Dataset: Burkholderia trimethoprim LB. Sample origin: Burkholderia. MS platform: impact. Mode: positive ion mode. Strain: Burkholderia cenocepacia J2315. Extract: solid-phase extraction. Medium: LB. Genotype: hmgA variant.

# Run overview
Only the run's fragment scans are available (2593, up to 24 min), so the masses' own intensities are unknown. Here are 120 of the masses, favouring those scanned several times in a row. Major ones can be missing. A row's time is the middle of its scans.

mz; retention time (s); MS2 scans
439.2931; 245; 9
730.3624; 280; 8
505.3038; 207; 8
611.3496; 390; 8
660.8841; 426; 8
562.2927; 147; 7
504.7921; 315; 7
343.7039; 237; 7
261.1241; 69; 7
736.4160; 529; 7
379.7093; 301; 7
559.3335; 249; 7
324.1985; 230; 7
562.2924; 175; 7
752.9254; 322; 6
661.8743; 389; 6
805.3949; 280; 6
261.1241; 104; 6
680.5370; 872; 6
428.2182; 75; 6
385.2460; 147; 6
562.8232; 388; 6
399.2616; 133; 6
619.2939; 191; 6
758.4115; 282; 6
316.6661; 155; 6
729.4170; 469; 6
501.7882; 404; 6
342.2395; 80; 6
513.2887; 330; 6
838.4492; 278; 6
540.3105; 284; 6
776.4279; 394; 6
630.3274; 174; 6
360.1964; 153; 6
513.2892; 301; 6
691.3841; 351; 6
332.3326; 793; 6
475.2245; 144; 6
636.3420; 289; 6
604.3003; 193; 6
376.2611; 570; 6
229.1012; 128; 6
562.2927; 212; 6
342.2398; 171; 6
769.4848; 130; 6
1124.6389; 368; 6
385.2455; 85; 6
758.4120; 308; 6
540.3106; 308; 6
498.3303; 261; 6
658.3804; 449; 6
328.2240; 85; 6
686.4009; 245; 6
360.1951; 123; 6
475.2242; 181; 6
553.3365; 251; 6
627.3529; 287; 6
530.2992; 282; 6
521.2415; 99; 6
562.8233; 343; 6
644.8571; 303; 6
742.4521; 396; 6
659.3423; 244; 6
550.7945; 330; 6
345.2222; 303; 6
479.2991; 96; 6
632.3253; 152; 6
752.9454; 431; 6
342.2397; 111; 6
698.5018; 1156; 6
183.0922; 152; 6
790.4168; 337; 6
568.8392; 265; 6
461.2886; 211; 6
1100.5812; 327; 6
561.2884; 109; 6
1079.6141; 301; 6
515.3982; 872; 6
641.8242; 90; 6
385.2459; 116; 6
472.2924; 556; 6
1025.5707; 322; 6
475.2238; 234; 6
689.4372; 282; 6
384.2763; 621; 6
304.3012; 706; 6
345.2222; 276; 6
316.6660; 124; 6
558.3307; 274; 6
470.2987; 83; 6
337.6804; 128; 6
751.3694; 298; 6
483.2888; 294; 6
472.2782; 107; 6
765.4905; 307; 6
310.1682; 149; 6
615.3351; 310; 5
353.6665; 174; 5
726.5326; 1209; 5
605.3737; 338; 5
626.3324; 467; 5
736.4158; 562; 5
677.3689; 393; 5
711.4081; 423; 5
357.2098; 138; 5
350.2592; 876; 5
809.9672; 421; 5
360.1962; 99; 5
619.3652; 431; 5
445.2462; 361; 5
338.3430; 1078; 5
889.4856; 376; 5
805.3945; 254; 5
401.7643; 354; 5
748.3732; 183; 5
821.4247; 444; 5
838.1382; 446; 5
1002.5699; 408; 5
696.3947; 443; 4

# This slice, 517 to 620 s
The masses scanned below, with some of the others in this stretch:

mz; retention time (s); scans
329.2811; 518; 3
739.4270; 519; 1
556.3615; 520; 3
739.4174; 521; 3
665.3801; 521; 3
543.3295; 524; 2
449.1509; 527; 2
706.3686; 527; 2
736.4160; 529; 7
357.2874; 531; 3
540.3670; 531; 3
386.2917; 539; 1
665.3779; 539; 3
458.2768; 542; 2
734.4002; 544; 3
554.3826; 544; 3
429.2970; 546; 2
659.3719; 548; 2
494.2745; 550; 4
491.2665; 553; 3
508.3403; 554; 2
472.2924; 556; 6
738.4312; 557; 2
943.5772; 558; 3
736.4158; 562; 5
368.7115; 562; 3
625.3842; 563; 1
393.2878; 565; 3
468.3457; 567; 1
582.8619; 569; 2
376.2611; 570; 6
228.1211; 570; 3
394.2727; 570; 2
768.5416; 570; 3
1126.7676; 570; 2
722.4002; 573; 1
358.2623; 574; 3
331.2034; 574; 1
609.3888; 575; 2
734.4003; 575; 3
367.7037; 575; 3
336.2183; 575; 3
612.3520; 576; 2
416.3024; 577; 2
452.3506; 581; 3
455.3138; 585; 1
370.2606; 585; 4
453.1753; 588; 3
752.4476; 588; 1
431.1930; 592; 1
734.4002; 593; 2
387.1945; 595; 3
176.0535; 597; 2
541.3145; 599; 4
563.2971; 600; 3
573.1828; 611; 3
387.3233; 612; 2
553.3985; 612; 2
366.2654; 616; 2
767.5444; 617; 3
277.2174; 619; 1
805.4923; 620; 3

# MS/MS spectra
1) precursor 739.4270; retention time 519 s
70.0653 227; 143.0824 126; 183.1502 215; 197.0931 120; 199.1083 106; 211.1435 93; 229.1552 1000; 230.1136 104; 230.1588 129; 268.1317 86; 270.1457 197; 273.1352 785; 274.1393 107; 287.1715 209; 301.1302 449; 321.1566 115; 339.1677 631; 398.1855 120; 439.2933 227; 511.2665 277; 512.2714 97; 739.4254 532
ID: Low-mass fragments fit 70.0653 C4H8N+. Commonly read as 70.0653 (proline immonium), though other structures fit. No formula scored well. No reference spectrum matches.

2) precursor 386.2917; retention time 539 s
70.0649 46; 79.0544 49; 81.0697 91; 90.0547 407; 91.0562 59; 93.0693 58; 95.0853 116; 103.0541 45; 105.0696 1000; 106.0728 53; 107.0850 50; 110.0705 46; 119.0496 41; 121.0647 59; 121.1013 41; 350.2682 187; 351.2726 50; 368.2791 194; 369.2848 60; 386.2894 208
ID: Ion C21H40NO5+, likely [M+H]+ of C21H39NO5; structure open.
Fragment ions:
- m/z 70.0649 C4H8N+
- m/z 79.0544 C6H7+
- m/z 81.0697 C6H9+
- m/z 90.0547 C3H8NO2+
- m/z 93.0693 C7H9+
- m/z 95.0853 C7H11+
- m/z 103.0541 C8H7+
- m/z 105.0696 C8H9+
- m/z 107.0850 C8H11+
- m/z 119.0496 C8H7O+
- m/z 121.0647 C8H9O+
- m/z 121.1013 C9H13+
- m/z 350.2682 C21H36NO3+ (loss of 2 H2O)
- m/z 368.2791 C21H38NO4+ (loss of H2O)
- m/z 386.2894 C21H40NO5+ (precursor)

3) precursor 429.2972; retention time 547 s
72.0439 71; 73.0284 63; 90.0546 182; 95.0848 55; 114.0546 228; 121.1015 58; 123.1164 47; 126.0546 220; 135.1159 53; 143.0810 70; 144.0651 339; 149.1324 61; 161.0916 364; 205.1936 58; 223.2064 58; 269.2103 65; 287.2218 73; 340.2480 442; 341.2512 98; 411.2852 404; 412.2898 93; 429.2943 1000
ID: Ion C22H41N2O6+, likely [M+H]+ of C22H40N2O6; structure open. Class: Carboxylic acids and derivatives.
Structure candidates for C22H40N2O6 [M+H]+, most likely first:
- O=C(O)CCCCCCCCCCCCCCC(=O)NCCC(=O)NCCC(=O)O (in silico) (0.21)
- none of these (0.79)
Fragment ions:
- m/z 72.0439 C3H6NO+
- m/z 73.0284 C3H5O2+
- m/z 90.0546 C3H8NO2+
- m/z 95.0848 C7H11+
- m/z 114.0546 C5H8NO2+
- m/z 121.1015 C9H13+
- m/z 123.1164 C9H15+
- m/z 126.0546 C6H8NO2+
- m/z 135.1159 C10H15+
- m/z 143.0810 C6H11N2O2+
- m/z 144.0651 C6H10NO3+
- m/z 149.1324 C11H17+
- m/z 161.0916 C6H13N2O3+
- m/z 223.2064 C15H27O+
- m/z 269.2103 C16H29O3+ (loss of C6H12N2O3)
- m/z 287.2218 C16H31O4+ (loss of C6H10N2O2)
- m/z 340.2480 C19H34NO4+ (loss of C3H7NO2)
- m/z 411.2852 C22H39N2O5+ (loss of H2O)
- m/z 429.2943 C22H41N2O6+ (precursor)

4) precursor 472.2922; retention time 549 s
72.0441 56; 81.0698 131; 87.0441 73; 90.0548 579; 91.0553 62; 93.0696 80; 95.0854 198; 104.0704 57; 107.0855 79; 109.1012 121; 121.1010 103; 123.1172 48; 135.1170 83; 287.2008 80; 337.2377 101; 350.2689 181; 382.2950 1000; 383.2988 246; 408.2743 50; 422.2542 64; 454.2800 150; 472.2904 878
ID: Composition C24H42NO8+; not identified further. Class: Carboxylic acids and derivatives.
Fragment ions:
- m/z 72.0441 C3H6NO+
- m/z 81.0698 C6H9+
- m/z 87.0441 C4H7O2+
- m/z 90.0548 C3H8NO2+
- m/z 93.0696 C7H9+
- m/z 95.0854 C7H11+
- m/z 104.0704 C4H10NO2+
- m/z 107.0855 C8H11+
- m/z 109.1012 C8H13+
- m/z 121.1010 C9H13+
- m/z 123.1172 C9H15+
- m/z 135.1170 C10H15+
- m/z 337.2377 C20H33O4+ (loss of C4H9NO4)
- m/z 350.2689 C21H36NO3+ (loss of C3H6O5)
- m/z 382.2950 C22H40NO4+ (loss of C2H2O4)
- m/z 408.2743 C23H38NO5+ (loss of CH2O2 + H2O)
- m/z 422.2542 C23H36NO6+
- m/z 454.2800 C24H40NO7+ (loss of H2O)
- m/z 472.2904 C24H42NO8+ (precursor)

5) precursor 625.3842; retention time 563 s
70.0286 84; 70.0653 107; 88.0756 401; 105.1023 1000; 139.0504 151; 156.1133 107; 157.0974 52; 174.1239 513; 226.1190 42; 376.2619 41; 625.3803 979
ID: Low-mass fragments fit 174.1239 C7H16N3O2+, 157.0974 C7H13N2O2+, 156.1133 C7H14N3O+, 139.0504 C6H7N2O2+, 105.1023 C4H13N2O+, 88.0756 C4H10NO+, 70.0653 C4H8N+, 70.0286 C3H4NO+. Ranked ion formulas (unconfirmed): C31H53N4O9+, score 0.18. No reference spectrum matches.

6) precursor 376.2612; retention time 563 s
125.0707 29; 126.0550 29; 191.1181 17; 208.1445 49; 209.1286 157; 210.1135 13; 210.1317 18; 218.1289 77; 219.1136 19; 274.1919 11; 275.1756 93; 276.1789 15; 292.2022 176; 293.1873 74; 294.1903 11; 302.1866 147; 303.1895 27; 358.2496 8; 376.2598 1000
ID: Likely CC(C)(C)C(=O)Nc1cc(NC(=O)C(C)(C)C)cc(NC(=O)C(C)(C)C)c1 (C21H33N3O3, [M+H]+). Class: Benzene and substituted derivatives.
Structure candidates for C21H33N3O3 [M+H]+, most likely first:
- CC(C)(C)C(=O)Nc1cc(NC(=O)C(C)(C)C)cc(NC(=O)C(C)(C)C)c1 (0.71)
- none of these (0.29)
Fragment ions:
- m/z 125.0707 C6H9N2O+
- m/z 126.0550 C6H8NO2+
- m/z 191.1181 C11H15N2O+ (loss of C10H19NO2)
- m/z 208.1445 C11H18N3O+ (loss of C10H16O2)
- m/z 209.1286 C11H17N2O2+ (loss of C10H17NO)
- m/z 218.1289 C12H16N3O+ (loss of C9H18O2)
- m/z 219.1136 C12H15N2O2+ (loss of C9H19NO)
- m/z 274.1919 C16H24N3O+ (loss of C5H10O2)
- m/z 275.1756 C16H23N2O2+ (piece *c1cc(NC(=O)C(C)(C)C)cc(NC(=O)C(C)(C)C)c1)
- m/z 292.2022 C16H26N3O2+ (piece *Nc1cc(NC(=O)C(C)(C)C)cc(NC(=O)C(C)(C)C)c1)
- m/z 293.1873 C19H23N3+•
- m/z 302.1866 C17H24N3O2+ (loss of C4H10O)
- m/z 358.2496 C21H32N3O2+ (loss of H2O)
- m/z 376.2598 C21H34N3O3+ (precursor)

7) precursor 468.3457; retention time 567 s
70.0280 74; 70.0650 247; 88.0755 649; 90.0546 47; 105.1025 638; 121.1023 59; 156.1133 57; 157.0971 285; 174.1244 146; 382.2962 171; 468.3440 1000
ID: Tentative composition C25H46N3O5+.
Fragment ions:
- m/z 70.0280 C3H4NO+
- m/z 70.0650 C4H8N+
- m/z 88.0755 C4H10NO+
- m/z 90.0546 C3H8NO2+
- m/z 105.1025 C4H13N2O+
- m/z 156.1133 C7H14N3O+
- m/z 157.0971 C7H13N2O2+
- m/z 174.1244 C7H16N3O2+
- m/z 382.2962 C22H40NO4+ (loss of C3H6N2O)
- m/z 468.3440 C25H46N3O5+ (precursor)

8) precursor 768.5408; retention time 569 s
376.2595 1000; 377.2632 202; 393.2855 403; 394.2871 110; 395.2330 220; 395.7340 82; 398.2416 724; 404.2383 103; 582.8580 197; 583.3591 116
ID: Appears at about the same time as scan 6, and together they fit one molecule, C21H33N3O3, as [M+H]+ there and [2M+NH4]+ here. [2M+NH4]+ of C21H33N3O3; best candidate, uncertain: CC(C)(C)C(=O)Nc1cc(NC(=O)C(C)(C)C)cc(NC(=O)C(C)(C)C)c1. This ion alone may not settle the call.
Fragment ions:
- m/z 376.2595 C21H34N3O3+
- m/z 393.2855 C21H37N4O3+
- m/z 395.2330 C24H31N2O3+
- m/z 404.2383 C30H30N+
- m/z 583.3591 C31H47N6O5+ (loss of C11H23NO)

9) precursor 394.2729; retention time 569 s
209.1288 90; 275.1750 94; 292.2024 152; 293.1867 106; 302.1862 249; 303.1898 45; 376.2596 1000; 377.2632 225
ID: Ion C21H36N3O4+, likely [M+H]+ of C21H35N3O4; structure open.
Structure candidates for C21H35N3O4 [M+H]+, most likely first:
- CC(C)(C)C(=O)NCC1OC(Cc2cc(CN3CCCCC3)on2)CCC1O (in silico) (0.10)
- none of these (0.90)
Fragment ions:
- m/z 209.1288 C11H17N2O2+ (loss of C10H19NO2)
- m/z 275.1750 C16H23N2O2+ (loss of C5H13NO2)
- m/z 292.2024 C16H26N3O2+ (loss of C5H10O2)
- m/z 293.1867 C16H25N2O3+ (loss of C5H11NO)
- m/z 376.2596 C21H34N3O3+ (loss of H2O)

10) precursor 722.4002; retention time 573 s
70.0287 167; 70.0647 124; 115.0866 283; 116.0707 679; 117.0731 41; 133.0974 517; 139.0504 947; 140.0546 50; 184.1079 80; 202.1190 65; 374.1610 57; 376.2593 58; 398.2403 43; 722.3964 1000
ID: Low-mass fragments fit 139.0504 C6H7N2O2+, 133.0974 C5H13N2O2+, 116.0707 C5H10NO2+, 115.0866 C5H11N2O+, 70.0647 C4H8N+, 70.0287 C3H4NO+. Ranked ion formulas (unconfirmed): C35H56N5O11+, score 0.10. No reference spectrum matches.

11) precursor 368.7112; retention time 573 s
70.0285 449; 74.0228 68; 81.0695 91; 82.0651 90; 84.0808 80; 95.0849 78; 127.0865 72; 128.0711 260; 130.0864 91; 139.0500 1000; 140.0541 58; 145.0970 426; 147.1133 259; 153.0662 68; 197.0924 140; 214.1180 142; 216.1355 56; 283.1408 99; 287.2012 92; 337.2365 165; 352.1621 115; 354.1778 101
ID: Low-mass fragments fit 153.0662 C7H9N2O2+, 147.1133 C6H15N2O2+, 145.0970 C6H13N2O2+, 139.0500 C6H7N2O2+, 130.0864 C6H12NO2+, 128.0711 C6H10NO2+, 127.0865 C6H11N2O+, 95.0849 C7H11+, 84.0808 C5H10N+, 82.0651 C5H8N+, 81.0695 C6H9+, 70.0285 C3H4NO+. No formula scored well. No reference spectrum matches.

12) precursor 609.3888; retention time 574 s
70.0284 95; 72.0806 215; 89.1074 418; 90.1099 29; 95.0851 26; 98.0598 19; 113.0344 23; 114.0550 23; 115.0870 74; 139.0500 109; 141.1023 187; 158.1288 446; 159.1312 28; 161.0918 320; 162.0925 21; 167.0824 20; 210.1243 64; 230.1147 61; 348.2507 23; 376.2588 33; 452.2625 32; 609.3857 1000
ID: Low-mass fragments fit 161.0918 C6H13N2O3+, 158.1288 C7H16N3O+, 141.1023 C7H13N2O+, 139.0500 C6H7N2O2+, 115.0870 C5H11N2O+, 114.0550 C5H8NO2+, 113.0344 C4H5N2O2+, 95.0851 C7H11+, 89.1074 C4H13N2+, 72.0806 C4H10N+, 70.0284 C3H4NO+. No formula scored well. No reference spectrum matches.

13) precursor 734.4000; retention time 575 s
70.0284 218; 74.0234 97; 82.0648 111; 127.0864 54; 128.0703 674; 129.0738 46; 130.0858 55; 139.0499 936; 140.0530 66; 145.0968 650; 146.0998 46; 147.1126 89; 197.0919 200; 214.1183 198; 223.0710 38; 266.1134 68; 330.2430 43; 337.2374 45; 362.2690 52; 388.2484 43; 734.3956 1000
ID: Low-mass fragments fit 147.1126 C6H15N2O2+, 145.0968 C6H13N2O2+, 139.0499 C6H7N2O2+, 128.0703 C6H10NO2+, 127.0864 C6H11N2O+, 82.0648 C5H8N+, 74.0234 C2H4NO2+, 70.0284 C3H4NO+. No formula scored well. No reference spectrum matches.

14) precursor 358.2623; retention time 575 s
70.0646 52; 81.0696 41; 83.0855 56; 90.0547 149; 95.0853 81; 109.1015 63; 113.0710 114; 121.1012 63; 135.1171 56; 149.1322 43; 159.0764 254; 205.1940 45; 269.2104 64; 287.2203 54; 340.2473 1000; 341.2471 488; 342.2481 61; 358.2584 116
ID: Tentative composition C19H36NO5+.
Fragment ions:
- m/z 70.0646 C4H8N+
- m/z 81.0696 C6H9+
- m/z 83.0855 C6H11+
- m/z 90.0547 C3H8NO2+
- m/z 95.0853 C7H11+
- m/z 109.1015 C8H13+
- m/z 121.1012 C9H13+
- m/z 135.1171 C10H15+
- m/z 149.1322 C11H17+
- m/z 205.1940 C15H25+ (loss of C4H11NO5)
- m/z 269.2104 C16H29O3+ (loss of C3H7NO2)
- m/z 340.2473 C19H34NO4+ (loss of H2O)
- m/z 358.2584 C19H36NO5+ (precursor)

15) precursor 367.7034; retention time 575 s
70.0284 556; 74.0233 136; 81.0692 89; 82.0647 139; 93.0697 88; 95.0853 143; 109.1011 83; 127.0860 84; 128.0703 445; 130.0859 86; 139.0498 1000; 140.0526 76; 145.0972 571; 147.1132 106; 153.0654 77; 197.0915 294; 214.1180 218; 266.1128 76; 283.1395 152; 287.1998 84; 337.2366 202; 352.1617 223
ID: Low-mass fragments fit 147.1132 C6H15N2O2+, 145.0972 C6H13N2O2+, 139.0498 C6H7N2O2+, 130.0859 C6H12NO2+, 128.0703 C6H10NO2+, 109.1011 C8H13+, 95.0853 C7H11+, 93.0697 C7H9+, 82.0647 C5H8N+, 81.0692 C6H9+, 74.0233 C2H4NO2+, 70.0284 C3H4NO+. No formula scored well. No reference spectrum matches.

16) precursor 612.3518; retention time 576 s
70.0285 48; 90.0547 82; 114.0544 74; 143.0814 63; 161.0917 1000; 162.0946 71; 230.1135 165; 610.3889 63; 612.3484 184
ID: Low-mass fragments fit 161.0917 C6H13N2O3+, 143.0814 C6H11N2O2+, 114.0544 C5H8NO2+, 90.0547 C3H8NO2+. No formula scored well. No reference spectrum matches.

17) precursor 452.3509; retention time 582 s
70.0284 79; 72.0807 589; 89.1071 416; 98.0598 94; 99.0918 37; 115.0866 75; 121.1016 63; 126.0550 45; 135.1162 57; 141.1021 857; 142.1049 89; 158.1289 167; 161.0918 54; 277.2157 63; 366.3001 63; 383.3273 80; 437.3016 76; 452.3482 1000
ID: Low-mass fragments fit 161.0918 C6H13N2O3+, 158.1289 C7H16N3O+, 141.1021 C7H13N2O+, 135.1162 C10H15+, 126.0550 C6H8NO2+, 121.1016 C9H13+, 115.0866 C5H11N2O+, 98.0598 C5H8NO+, 89.1071 C4H13N2+, 72.0807 C4H10N+, 70.0284 C3H4NO+. Ranked ion formulas (unconfirmed): C25H46N3O4+, score 0.40. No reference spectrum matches.

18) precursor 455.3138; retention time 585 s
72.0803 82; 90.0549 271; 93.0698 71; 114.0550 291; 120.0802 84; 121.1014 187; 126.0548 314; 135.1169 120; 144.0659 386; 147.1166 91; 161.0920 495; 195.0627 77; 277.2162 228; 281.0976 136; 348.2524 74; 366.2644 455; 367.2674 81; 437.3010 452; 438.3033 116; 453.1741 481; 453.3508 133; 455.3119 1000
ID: Tentative composition C24H43N2O6+.
Fragment ions:
- m/z 72.0803 C4H10N+
- m/z 90.0549 C3H8NO2+
- m/z 93.0698 C7H9+
- m/z 114.0550 C5H8NO2+
- m/z 120.0802 C8H10N+
- m/z 121.1014 C9H13+
- m/z 126.0548 C6H8NO2+
- m/z 135.1169 C10H15+
- m/z 144.0659 C6H10NO3+
- m/z 147.1166 C11H15+
- m/z 161.0920 C6H13N2O3+
- m/z 277.2162 C18H29O2+ (loss of C6H14N2O4)
- m/z 348.2524 C21H34NO3+ (loss of C3H9NO3)
- m/z 366.2644 C21H36NO4+ (loss of C3H7NO2)
- m/z 437.3010 C24H41N2O5+ (loss of H2O)
- m/z 455.3119 C24H43N2O6+ (precursor)

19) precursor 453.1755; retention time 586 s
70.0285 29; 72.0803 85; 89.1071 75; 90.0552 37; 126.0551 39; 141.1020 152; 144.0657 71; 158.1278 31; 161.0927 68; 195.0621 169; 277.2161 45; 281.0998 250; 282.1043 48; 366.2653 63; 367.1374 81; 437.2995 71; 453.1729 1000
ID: [M+Na]+ of C20H30O10; best candidate, uncertain: CC1CC(=O)OC(C)CC(=O)OC(C)CC(=O)OC(C)CC(=O)OC(C)CC(=O)O1.

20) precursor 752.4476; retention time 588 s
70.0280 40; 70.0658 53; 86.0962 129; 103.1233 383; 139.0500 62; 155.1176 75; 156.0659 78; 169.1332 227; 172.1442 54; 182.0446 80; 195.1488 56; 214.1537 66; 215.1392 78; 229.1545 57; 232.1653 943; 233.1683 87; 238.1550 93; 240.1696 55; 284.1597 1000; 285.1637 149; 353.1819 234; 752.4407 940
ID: Low-mass fragments fit 172.1442 C8H18N3O+, 169.1332 C9H17N2O+, 156.0659 C7H10NO3+, 155.1176 C8H15N2O+, 139.0500 C6H7N2O2+, 103.1233 C5H15N2+, 86.0962 C5H12N+. No formula scored well. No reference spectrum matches.

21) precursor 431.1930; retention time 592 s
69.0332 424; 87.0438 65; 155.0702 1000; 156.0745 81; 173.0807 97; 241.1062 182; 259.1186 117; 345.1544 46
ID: Appears at about the same time as scan 19, and the two masses fit one molecule, C20H30O10, as [M+Na]+ there and [M+H]+ here. The ion is then C20H31O10+.
Structure candidates for C20H30O10 [M+H]+, most likely first:
- CC1CC(=O)OC(C)CC(=O)OC(C)CC(=O)OC(C)CC(=O)OC(C)CC(=O)O1 (0.55)
- none of these (0.45)
Fragment ions:
- m/z 69.0332 C4H5O+
- m/z 87.0438 C4H7O2+
- m/z 155.0702 C8H11O3+
- m/z 173.0807 C8H13O4+
- m/z 241.1062 C12H17O5+ (loss of C8H14O5)
- m/z 345.1544 C16H25O8+ (loss of C4H6O2)

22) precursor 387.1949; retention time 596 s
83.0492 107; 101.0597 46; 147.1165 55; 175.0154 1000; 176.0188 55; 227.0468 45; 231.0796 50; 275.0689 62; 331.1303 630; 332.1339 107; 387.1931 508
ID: Tentative composition C19H32O6P+.
Structure candidates for C19H31O6P [M+H]+, most likely first:
- CC(C)(C)c1ccc(OP2(=O)OCC(CO)(CO)CO2)c(C(C)(C)C)c1 (in silico) (0.18)
- none of these (0.82)
Fragment ions:
- m/z 83.0492 C5H7O+
- m/z 101.0597 C5H9O2+
- m/z 147.1165 C11H15+
- m/z 175.0154 C6H8O4P+
- m/z 227.0468 C10H12O4P+ (loss of C9H20O2)
- m/z 331.1303 C15H24O6P+ (loss of C4H8)
- m/z 387.1931 C19H32O6P+ (precursor)

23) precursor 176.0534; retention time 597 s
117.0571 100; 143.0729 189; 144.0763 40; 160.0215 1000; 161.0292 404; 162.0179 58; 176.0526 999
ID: Ion C10H10NS+, likely [M+H]+ of C10H9NS; structure open.
Structure candidates for C10H9NS [M+H]+, most likely first:
- 8-methylsulfanylquinoline, CSc1cccc2cccnc12 (0.46)
- none of these (0.54)
Fragment ions:
- m/z 117.0571 C8H7N+•
- m/z 143.0729 C10H9N+•
- m/z 160.0215 C9H6NS+ (loss of CH4)
- m/z 161.0292 C9H7NS+•
- m/z 176.0526 C10H10NS+ (precursor)

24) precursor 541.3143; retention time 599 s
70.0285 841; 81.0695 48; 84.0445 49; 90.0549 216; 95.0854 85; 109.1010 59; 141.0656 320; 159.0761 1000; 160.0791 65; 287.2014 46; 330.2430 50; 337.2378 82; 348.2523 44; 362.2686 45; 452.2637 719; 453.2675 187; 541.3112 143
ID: Tentative composition C27H45N2O9+.
Fragment ions:
- m/z 70.0285 C3H4NO+
- m/z 81.0695 C6H9+
- m/z 84.0445 C4H6NO+
- m/z 90.0549 C3H8NO2+
- m/z 95.0854 C7H11+
- m/z 109.1010 C8H13+
- m/z 141.0656 C6H9N2O2+
- m/z 159.0761 C6H11N2O3+
- m/z 287.2014 C19H27O2+
- m/z 330.2430 C21H32NO2+
- m/z 337.2378 C20H33O4+
- m/z 348.2523 C21H34NO3+ (loss of C6H11NO6)
- m/z 362.2686 C22H36NO3+ (loss of C5H9NO6)
- m/z 452.2637 C24H38NO7+ (loss of C3H7NO2)
- m/z 541.3112 C27H45N2O9+ (precursor)

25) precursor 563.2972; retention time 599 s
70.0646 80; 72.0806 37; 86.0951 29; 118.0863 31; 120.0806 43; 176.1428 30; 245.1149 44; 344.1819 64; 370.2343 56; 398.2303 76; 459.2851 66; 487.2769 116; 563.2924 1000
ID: Low-mass fragments fit 120.0806 C8H10N+, 118.0863 C5H12NO2+, 72.0806 C4H10N+, 70.0646 C4H8N+. Commonly read as 120.0806 (phenylalanine immonium), 70.0646 (proline immonium), though other structures fit. No formula scored well. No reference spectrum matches.

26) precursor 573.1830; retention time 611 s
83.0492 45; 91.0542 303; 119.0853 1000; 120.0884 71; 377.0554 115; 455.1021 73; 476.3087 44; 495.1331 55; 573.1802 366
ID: Low-mass fragments fit 119.0853 C9H11+, 91.0542 C7H7+. Commonly read as 91.0542 (benzyl or tropylium), though other structures fit. No formula scored well. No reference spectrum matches.

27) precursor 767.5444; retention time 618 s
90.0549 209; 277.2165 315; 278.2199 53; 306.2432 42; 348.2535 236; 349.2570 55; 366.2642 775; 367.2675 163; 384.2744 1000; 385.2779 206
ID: Tentative composition C42H75N2O10+.
Fragment ions:
- m/z 90.0549 C3H8NO2+
- m/z 277.2165 C18H29O2+
- m/z 306.2432 C19H32NO2+
- m/z 348.2535 C21H34NO3+
- m/z 366.2642 C21H36NO4+
- m/z 384.2744 C21H38NO5+

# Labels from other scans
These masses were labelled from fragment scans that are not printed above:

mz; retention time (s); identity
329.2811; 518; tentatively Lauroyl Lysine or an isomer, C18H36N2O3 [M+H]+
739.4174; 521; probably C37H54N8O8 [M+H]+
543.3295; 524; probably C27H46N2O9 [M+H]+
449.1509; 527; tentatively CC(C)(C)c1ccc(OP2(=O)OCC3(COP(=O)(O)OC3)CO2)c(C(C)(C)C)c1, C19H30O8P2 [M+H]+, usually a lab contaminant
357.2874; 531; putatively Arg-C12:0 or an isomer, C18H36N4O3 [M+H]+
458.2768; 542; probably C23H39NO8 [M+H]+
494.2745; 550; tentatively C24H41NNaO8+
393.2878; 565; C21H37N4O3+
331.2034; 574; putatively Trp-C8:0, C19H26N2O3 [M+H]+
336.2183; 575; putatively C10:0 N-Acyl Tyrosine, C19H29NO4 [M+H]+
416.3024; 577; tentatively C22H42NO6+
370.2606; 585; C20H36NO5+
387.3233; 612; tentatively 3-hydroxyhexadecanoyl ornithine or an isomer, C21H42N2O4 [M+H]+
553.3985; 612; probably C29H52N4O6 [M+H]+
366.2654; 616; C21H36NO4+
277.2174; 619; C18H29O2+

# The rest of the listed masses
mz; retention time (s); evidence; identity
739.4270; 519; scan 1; unknown
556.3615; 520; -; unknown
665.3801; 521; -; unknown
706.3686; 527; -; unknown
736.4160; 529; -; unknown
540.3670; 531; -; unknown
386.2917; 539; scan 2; probably C21H39NO5 [M+H]+
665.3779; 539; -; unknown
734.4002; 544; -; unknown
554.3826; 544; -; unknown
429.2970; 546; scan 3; probably C22H40N2O6 [M+H]+
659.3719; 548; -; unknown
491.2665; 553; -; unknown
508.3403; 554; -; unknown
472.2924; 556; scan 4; C24H42NO8+
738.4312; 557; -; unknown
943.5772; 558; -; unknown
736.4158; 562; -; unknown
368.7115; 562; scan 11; unknown
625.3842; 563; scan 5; unknown
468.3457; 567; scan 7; tentatively C25H46N3O5+
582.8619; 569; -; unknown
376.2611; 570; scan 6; likely CC(C)(C)C(=O)Nc1cc(NC(=O)C(C)(C)C)cc(NC(=O)C(C)(C)C)c1, C21H33N3O3 [M+H]+, usually a lab contaminant
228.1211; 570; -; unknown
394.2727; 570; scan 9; probably C21H35N3O4 [M+H]+
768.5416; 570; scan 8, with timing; probably [2M+NH4]+ of the molecule that gives 376.2611 (C21H33N3O3), usually a lab contaminant
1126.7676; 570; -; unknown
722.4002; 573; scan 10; unknown
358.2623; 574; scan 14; tentatively C19H36NO5+
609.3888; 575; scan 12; unknown
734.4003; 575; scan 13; unknown
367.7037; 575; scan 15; unknown
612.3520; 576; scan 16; unknown
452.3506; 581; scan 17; unknown
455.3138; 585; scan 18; tentatively C24H43N2O6+
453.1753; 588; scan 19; tentatively CC1CC(=O)OC(C)CC(=O)OC(C)CC(=O)OC(C)CC(=O)OC(C)CC(=O)O1, C20H30O10 [M+Na]+, usually a lab contaminant
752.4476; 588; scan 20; unknown
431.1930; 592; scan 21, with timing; probably [M+H]+ of the molecule that gives 453.1753 (C20H30O10), usually a lab contaminant
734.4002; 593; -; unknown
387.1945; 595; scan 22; tentatively C19H32O6P+
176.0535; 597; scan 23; probably C10H9NS [M+H]+
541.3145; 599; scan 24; tentatively C27H45N2O9+
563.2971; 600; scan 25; unknown
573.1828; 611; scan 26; unknown
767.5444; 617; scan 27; tentatively C42H75N2O10+
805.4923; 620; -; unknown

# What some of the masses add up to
- At 570 s, 2 masses probably come from one molecule, likely CC(C)(C)C(=O)Nc1cc(NC(=O)C(C)(C)C)cc(NC(=O)C(C)(C)C)c1 (C21H33N3O3), usually a lab contaminant: 376.2611 [M+H]+ and 768.5416 [2M+NH4]+.
- At 588 s, 2 masses probably come from one molecule, tentatively CC1CC(=O)OC(C)CC(=O)OC(C)CC(=O)OC(C)CC(=O)OC(C)CC(=O)O1 (C20H30O10), usually a lab contaminant: 453.1753 [M+Na]+ and 431.1930 [M+H]+.